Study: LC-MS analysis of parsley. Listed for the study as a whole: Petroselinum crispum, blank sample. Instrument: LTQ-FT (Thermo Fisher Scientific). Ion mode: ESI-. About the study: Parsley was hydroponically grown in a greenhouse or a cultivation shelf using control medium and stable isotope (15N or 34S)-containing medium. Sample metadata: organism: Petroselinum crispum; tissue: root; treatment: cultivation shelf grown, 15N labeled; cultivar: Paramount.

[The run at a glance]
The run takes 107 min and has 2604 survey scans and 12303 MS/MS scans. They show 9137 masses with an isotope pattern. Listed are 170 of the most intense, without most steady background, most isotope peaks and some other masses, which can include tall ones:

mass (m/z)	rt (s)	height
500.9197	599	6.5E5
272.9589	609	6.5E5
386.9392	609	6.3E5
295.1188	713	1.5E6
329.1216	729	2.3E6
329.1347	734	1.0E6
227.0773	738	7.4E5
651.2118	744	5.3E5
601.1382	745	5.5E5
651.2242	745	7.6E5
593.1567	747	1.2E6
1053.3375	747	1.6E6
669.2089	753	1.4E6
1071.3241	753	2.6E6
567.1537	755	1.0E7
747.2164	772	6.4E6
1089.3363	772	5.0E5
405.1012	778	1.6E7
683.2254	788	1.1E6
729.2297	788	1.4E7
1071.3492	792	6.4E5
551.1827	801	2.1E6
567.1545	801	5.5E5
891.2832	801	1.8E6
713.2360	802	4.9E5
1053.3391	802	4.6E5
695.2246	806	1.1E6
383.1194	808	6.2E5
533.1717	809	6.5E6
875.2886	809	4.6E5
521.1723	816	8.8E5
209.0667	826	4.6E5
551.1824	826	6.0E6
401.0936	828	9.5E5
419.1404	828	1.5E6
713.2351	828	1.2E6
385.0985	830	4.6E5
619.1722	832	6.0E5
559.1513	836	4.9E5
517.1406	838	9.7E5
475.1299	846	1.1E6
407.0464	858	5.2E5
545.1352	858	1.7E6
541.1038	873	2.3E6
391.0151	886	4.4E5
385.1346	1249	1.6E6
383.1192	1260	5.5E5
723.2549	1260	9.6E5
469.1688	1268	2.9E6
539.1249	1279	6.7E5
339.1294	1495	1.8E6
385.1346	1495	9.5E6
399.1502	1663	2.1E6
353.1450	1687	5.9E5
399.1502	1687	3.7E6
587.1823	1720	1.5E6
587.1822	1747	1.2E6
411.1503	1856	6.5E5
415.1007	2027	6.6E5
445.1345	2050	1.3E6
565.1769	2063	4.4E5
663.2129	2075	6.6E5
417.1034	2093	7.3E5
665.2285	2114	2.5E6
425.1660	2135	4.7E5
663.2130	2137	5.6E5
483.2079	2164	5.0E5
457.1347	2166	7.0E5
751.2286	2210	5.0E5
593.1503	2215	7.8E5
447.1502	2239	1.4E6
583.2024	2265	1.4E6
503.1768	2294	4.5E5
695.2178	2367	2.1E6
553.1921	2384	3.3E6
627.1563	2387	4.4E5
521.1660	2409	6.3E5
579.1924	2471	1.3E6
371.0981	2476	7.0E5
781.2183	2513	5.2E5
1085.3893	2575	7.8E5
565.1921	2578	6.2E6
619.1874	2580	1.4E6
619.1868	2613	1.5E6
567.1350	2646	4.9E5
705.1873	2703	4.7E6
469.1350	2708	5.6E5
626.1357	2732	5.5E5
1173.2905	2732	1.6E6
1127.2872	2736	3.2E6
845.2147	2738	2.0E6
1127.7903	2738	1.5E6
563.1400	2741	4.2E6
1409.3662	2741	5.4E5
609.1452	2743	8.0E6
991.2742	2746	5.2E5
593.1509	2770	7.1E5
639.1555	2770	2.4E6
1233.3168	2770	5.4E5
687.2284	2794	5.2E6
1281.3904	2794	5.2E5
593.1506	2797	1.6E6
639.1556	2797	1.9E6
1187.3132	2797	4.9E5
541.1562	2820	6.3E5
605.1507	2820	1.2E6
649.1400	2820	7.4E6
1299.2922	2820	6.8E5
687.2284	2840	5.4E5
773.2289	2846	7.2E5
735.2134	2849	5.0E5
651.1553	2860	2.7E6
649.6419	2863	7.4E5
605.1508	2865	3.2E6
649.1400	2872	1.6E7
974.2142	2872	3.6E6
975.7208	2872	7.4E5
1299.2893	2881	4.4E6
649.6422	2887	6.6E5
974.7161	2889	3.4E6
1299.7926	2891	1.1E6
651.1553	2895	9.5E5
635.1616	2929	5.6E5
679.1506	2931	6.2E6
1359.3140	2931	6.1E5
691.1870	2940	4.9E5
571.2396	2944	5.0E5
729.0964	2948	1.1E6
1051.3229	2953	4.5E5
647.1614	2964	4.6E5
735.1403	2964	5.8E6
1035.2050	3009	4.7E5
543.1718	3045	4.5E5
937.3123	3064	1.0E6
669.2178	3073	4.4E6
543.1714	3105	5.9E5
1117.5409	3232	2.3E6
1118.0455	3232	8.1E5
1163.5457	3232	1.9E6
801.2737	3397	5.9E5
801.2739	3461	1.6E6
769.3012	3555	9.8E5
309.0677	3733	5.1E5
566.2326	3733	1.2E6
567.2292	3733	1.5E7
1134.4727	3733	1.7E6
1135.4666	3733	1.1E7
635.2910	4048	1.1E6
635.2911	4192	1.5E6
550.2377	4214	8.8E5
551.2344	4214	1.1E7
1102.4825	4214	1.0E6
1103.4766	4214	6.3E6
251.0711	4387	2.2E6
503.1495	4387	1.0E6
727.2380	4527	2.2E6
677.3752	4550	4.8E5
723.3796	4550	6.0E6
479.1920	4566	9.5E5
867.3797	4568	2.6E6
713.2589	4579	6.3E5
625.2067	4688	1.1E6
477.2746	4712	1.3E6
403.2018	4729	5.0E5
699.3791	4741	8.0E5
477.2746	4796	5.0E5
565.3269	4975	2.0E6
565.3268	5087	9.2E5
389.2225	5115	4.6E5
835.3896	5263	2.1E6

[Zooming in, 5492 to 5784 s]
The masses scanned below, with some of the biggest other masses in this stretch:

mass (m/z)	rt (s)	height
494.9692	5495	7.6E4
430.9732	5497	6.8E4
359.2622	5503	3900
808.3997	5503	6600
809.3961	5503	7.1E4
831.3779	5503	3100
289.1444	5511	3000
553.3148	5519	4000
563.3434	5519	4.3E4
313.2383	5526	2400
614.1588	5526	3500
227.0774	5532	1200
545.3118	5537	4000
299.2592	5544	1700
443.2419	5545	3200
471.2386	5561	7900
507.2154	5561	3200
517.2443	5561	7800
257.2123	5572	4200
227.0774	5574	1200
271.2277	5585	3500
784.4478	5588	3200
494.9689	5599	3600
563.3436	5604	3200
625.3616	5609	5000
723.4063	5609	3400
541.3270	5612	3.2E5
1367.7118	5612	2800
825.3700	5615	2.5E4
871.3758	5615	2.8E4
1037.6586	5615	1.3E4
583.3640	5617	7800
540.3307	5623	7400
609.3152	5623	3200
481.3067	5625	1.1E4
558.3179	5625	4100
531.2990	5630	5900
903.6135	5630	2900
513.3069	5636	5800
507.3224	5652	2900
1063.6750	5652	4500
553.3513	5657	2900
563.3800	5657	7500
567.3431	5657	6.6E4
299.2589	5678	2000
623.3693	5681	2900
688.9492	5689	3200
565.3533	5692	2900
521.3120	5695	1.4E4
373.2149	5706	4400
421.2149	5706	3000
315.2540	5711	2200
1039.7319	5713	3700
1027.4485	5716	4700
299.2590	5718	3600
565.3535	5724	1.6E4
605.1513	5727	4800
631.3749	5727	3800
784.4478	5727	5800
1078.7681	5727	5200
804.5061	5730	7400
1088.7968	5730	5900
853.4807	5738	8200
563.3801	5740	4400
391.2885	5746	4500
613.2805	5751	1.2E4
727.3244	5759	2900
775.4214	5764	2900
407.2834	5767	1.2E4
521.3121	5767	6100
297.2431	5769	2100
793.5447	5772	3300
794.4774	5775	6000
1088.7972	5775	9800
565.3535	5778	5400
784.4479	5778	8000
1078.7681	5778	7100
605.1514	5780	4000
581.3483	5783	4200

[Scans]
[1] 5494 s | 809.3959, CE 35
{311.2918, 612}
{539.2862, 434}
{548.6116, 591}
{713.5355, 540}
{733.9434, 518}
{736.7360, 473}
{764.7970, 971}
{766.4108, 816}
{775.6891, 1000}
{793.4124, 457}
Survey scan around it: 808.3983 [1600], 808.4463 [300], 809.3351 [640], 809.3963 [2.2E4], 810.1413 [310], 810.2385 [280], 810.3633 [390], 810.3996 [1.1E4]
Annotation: Ion formula probably C41H61O16-. Some main peaks are unassigned, so the spectrum may be mixed.

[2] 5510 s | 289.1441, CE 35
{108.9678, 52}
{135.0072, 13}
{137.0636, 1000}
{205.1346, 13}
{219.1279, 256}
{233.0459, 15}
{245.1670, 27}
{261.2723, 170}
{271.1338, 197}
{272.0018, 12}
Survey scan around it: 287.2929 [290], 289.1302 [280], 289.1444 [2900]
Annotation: Ion formula probably C17H21O4-. Some main peaks are unassigned, so the spectrum may be mixed.

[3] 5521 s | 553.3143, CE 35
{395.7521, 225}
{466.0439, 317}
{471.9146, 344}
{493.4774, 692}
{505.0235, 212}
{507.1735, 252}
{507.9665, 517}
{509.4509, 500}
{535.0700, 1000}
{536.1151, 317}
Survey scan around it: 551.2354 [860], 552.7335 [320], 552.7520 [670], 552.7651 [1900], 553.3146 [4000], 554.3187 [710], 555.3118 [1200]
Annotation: Ion formula probably C26H50O10P-. Some main peaks are unassigned, so the spectrum may be mixed.

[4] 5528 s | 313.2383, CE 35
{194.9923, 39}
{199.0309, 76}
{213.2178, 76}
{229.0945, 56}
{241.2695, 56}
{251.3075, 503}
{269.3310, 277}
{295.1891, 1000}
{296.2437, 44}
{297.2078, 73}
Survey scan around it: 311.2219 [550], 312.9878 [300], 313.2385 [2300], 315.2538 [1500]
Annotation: Ion formula probably C18H33O4-. Some main peaks are unassigned, so the spectrum may be mixed.

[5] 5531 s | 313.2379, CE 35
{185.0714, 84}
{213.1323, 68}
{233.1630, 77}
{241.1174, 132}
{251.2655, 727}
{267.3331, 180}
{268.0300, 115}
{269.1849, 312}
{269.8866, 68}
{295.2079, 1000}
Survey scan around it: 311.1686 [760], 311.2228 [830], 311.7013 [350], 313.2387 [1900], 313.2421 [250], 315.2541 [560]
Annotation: Ion formula probably C18H33O4-. Some main peaks are unassigned, so the spectrum may be mixed.

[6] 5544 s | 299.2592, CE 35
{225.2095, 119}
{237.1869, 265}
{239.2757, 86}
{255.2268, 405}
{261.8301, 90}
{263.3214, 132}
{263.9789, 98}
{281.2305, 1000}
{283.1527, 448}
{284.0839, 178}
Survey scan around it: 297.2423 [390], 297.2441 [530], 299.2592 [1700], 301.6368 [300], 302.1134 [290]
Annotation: Ion formula probably C18H35O3-. Some main peaks are unassigned, so the spectrum may be mixed.

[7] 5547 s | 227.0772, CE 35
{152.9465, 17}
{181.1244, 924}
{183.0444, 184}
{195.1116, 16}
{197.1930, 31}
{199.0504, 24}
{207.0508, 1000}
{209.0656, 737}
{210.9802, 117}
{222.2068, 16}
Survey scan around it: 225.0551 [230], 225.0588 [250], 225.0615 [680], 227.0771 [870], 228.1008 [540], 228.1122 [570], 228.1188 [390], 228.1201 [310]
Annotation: Ion formula probably C7H15O8-.

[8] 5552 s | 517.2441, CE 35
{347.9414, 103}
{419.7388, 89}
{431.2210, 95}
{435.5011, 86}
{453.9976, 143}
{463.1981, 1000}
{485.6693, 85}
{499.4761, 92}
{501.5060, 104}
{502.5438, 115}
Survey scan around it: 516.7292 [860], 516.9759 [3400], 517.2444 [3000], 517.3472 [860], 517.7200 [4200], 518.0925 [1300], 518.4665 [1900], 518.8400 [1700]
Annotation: Ion formula probably C28H37O9-. Confidence 0.66. The spectrum may be mixed.
Annotated peaks: m/z 463.1981 C24H31O9-

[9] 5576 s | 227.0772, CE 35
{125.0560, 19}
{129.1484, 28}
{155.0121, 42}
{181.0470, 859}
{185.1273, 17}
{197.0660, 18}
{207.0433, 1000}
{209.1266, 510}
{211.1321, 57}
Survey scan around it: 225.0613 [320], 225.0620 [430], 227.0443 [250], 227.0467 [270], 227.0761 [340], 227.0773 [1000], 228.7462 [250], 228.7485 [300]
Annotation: Ion formula probably C7H15O8-. Some main peaks are unassigned, so the spectrum may be mixed.

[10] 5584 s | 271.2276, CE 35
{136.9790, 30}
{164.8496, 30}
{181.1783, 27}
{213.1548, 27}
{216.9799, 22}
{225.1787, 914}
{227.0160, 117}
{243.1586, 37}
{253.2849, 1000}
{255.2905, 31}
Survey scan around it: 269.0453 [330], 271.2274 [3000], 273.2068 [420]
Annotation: Ion formula probably C16H31O3-. Some main peaks are unassigned, so the spectrum may be mixed.

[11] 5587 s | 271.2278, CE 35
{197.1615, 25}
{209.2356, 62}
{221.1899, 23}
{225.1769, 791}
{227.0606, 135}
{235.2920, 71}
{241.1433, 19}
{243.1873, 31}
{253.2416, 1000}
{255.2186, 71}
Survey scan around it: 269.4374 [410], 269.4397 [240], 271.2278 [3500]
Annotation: Ion formula probably C16H31O3-. Some main peaks are unassigned, so the spectrum may be mixed.

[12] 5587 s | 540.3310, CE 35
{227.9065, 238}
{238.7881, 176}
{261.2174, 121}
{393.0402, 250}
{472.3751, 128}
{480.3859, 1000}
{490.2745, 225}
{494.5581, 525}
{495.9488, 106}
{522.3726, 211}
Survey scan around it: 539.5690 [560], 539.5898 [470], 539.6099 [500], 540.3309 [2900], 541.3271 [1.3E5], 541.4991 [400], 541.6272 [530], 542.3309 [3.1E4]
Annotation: Ion formula probably C25H51NO9P-. This scan alone may not settle the call. Some main peaks are unassigned, so the spectrum may be mixed. The spectrum may be mixed.

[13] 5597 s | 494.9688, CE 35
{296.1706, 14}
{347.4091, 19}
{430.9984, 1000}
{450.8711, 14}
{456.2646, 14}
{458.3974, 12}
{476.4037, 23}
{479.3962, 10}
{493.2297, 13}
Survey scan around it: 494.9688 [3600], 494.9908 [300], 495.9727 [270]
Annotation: Formula candidates: C10H13N2O17P2-, score 0.30.

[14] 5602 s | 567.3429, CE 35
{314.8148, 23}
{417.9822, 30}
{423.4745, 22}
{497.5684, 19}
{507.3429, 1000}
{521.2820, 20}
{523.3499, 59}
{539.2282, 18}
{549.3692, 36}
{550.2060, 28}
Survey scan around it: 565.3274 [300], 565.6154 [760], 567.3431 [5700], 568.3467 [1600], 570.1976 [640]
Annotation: Formula candidates: C33H47N2O6-, score 0.17.

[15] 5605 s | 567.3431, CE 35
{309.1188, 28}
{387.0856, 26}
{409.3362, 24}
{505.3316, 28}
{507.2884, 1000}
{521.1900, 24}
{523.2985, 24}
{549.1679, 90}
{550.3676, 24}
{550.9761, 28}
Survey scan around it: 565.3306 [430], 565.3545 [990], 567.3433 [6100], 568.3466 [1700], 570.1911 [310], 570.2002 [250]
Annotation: Formula candidates: C25H53N4O6P2-, score 0.48; C33H47N2O6-, score 0.14.

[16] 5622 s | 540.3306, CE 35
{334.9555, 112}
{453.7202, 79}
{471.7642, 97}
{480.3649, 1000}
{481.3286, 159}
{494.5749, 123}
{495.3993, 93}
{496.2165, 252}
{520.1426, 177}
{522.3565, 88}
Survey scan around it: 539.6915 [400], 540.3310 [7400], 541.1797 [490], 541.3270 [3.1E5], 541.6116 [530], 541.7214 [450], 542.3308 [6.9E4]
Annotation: Ion formula probably C25H51NO9P-. Some main peaks are unassigned, so the spectrum may be mixed.

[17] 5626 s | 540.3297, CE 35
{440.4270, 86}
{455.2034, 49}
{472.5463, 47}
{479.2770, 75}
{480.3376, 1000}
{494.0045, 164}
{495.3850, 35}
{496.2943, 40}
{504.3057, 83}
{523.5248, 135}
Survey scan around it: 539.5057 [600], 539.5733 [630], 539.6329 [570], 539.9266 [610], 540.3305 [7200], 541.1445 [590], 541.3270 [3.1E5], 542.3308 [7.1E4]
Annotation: Ion formula probably C25H51NO9P-. This scan alone may not settle the call. Some main peaks are unassigned, so the spectrum may be mixed. The spectrum may be mixed.

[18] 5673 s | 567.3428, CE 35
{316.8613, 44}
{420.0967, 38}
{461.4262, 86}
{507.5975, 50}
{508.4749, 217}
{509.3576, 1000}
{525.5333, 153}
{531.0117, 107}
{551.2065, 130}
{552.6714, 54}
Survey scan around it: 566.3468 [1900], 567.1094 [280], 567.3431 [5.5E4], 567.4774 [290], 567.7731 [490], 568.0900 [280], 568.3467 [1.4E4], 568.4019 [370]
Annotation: Formula candidates: C25H51N4O8S-, score 0.26.

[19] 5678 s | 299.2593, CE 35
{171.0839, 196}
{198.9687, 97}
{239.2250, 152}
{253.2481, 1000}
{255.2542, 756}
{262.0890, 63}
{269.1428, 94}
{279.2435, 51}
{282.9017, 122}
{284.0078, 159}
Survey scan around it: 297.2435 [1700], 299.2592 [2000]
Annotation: Ion formula probably C18H35O3-. Some main peaks are unassigned, so the spectrum may be mixed.

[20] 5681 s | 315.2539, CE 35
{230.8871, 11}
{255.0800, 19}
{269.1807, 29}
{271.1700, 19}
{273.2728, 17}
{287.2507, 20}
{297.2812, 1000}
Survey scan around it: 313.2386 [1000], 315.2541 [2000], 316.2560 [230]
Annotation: Ion formula probably C18H35O4-. Some main peaks are unassigned, so the spectrum may be mixed.

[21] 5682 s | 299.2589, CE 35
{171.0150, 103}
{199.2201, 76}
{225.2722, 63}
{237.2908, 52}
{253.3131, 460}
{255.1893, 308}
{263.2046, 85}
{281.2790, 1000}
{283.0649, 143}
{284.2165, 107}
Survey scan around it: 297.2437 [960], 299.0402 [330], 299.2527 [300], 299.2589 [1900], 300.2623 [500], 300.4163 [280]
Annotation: Ion formula probably C18H35O3-. Some main peaks are unassigned, so the spectrum may be mixed.

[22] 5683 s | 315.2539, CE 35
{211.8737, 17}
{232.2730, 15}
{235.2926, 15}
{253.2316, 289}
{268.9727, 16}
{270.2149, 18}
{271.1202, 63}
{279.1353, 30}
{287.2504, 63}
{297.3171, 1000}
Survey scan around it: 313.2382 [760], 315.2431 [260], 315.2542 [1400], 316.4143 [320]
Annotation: Ion formula probably C18H35O4-. Some main peaks are unassigned, so the spectrum may be mixed.

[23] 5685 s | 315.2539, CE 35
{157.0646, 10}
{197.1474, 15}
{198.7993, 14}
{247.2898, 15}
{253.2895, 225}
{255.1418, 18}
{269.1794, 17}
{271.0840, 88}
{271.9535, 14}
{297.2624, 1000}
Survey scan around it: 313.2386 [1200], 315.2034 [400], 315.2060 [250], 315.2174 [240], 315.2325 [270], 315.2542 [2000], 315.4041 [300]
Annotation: Ion formula probably C18H35O4-. Some main peaks are unassigned, so the spectrum may be mixed.

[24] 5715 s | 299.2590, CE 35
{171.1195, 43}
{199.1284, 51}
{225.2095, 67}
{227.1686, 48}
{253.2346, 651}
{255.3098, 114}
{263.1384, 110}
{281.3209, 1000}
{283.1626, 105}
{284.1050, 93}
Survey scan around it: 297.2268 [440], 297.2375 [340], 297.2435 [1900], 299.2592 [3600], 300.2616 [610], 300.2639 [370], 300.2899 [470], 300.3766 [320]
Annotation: Ion formula probably C18H35O3-. Some main peaks are unassigned, so the spectrum may be mixed.

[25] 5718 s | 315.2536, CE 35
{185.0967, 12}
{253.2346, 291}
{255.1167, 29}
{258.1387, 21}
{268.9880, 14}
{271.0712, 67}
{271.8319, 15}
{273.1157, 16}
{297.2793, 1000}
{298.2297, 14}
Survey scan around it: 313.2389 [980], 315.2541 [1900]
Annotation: Ion formula probably C18H35O4-. Some main peaks are unassigned, so the spectrum may be mixed.

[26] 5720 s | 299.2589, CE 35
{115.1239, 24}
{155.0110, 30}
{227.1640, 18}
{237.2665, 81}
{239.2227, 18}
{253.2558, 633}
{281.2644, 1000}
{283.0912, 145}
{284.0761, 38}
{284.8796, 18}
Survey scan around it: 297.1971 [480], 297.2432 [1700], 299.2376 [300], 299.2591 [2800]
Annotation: Ion formula probably C18H35O3-. Some main peaks are unassigned, so the spectrum may be mixed.

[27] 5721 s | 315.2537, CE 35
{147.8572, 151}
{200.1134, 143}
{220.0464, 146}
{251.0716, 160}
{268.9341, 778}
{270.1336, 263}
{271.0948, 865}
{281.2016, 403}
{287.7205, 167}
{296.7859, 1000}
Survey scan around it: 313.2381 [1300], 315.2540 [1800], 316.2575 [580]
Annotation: Ion formula probably C18H35O4-. Some main peaks are unassigned, so the spectrum may be mixed.

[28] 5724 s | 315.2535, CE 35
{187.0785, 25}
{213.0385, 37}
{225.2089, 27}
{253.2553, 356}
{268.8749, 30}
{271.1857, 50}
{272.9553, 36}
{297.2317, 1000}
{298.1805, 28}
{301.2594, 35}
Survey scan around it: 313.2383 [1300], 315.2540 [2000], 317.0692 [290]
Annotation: Ion formula probably C18H35O4-. This scan alone may not settle the call. Some main peaks are unassigned, so the spectrum may be mixed.

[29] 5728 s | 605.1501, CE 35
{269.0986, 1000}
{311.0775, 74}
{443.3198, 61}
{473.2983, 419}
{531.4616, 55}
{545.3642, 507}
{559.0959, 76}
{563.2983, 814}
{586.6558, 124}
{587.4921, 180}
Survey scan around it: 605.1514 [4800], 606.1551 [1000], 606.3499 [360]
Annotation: Ion formula probably C28H29O15-. This scan alone may not settle the call. Some main peaks are unassigned, so the spectrum may be mixed.

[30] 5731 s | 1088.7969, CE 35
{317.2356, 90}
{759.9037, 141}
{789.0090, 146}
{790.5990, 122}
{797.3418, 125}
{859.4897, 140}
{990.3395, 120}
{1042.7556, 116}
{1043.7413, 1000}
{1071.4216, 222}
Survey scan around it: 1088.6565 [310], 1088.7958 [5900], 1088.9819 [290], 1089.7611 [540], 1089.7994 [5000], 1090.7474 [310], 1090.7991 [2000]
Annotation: Losses from the precursor: C2H7N to 1043.7413, C2H6O to 1042.7556.

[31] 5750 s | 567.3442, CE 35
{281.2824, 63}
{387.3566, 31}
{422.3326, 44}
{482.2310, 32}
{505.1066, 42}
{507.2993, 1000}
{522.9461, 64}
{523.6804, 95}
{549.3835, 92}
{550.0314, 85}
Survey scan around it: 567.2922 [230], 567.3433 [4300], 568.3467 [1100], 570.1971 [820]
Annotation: Formula candidates: C33H47N2O6-, score 0.15.

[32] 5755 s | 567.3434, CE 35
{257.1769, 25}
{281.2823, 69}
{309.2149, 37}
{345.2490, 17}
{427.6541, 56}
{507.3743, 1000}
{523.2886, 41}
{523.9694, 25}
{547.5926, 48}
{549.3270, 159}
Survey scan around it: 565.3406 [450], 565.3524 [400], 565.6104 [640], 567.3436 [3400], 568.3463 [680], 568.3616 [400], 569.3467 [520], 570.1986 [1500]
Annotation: Formula candidates: C25H51N4O8S-, score 0.56.

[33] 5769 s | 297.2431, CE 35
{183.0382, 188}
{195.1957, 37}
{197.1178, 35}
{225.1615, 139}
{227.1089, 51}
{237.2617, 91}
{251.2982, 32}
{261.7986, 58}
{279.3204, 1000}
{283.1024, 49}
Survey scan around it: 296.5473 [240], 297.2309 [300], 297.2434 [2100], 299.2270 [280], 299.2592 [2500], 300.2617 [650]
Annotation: Ion formula probably C18H33O3-. Some main peaks are unassigned, so the spectrum may be mixed.

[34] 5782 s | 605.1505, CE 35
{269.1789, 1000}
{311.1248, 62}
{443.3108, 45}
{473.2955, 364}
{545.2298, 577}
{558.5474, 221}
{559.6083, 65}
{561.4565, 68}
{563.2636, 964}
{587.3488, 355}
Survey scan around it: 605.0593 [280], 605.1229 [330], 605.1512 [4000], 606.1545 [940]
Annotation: Ion formula probably C28H29O15-. This scan alone may not settle the call. Some main peaks are unassigned, so the spectrum may be mixed.

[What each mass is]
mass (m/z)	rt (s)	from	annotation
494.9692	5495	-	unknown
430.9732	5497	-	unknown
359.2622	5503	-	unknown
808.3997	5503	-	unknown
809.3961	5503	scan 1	tentatively C41H61O16- (the spectrum may be mixed)
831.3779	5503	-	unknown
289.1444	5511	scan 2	tentatively C17H21O4- (the spectrum may be mixed)
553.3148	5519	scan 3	tentatively C26H50O10P- (the spectrum may be mixed)
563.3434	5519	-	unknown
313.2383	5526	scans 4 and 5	tentatively C18H33O4- (the spectrum may be mixed)
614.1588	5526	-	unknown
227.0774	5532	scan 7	tentatively C7H15O8-
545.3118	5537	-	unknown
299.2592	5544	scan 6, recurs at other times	tentatively C18H35O3- (the spectrum may be mixed) (perhaps background, or a peak's tail)
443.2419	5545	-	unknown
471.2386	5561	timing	probably [M-H]- of the molecule that gives 517.2443 (tentatively C27H36O7)
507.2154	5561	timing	probably [M+Cl]- of the molecule that gives 517.2443 (tentatively C27H36O7)
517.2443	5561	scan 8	tentatively C28H37O9- (the spectrum may be mixed), which with 471.2386 and 507.2154 fits [M+HCOO]- of C27H36O7
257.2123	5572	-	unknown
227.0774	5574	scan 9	tentatively C7H15O8- (the spectrum may be mixed)
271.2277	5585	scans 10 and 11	tentatively C16H31O3- (the spectrum may be mixed)
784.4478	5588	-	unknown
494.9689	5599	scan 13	unknown
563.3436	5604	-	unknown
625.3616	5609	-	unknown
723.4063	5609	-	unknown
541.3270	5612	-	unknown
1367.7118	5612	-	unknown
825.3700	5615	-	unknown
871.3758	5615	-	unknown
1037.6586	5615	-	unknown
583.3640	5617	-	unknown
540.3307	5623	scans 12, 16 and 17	tentatively C25H51NO9P- (the spectrum may be mixed)
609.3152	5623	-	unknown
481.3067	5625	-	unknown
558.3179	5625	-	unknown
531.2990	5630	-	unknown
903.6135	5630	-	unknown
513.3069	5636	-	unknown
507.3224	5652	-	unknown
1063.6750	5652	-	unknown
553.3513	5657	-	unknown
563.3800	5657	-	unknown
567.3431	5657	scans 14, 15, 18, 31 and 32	unknown
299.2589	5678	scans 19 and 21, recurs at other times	tentatively C18H35O3- (the spectrum may be mixed) (perhaps background, or a peak's tail)
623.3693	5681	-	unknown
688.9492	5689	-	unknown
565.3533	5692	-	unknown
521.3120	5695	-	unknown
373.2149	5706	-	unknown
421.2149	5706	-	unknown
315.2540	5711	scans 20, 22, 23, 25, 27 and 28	tentatively C18H35O4- (the spectrum may be mixed)
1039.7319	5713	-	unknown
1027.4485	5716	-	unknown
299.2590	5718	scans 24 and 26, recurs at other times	tentatively C18H35O3- (the spectrum may be mixed) (perhaps background, or a peak's tail)
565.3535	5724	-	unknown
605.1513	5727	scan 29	tentatively C28H29O15- (the spectrum may be mixed)
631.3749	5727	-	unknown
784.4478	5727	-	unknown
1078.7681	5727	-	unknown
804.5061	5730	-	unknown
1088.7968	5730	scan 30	unknown
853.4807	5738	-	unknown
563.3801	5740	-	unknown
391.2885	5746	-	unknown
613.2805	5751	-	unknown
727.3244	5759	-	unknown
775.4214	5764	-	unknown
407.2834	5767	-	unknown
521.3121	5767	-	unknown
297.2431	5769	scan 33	tentatively C18H33O3- (the spectrum may be mixed)
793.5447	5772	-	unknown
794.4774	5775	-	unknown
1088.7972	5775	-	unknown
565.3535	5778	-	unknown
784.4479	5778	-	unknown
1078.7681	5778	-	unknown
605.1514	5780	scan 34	tentatively C28H29O15- (the spectrum may be mixed)
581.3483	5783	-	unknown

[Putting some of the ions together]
- At 5561 s, 3 masses probably come from one molecule, C27H36O7: 517.2443 [M+HCOO]-, 471.2386 [M-H]- and 507.2154 [M+Cl]-.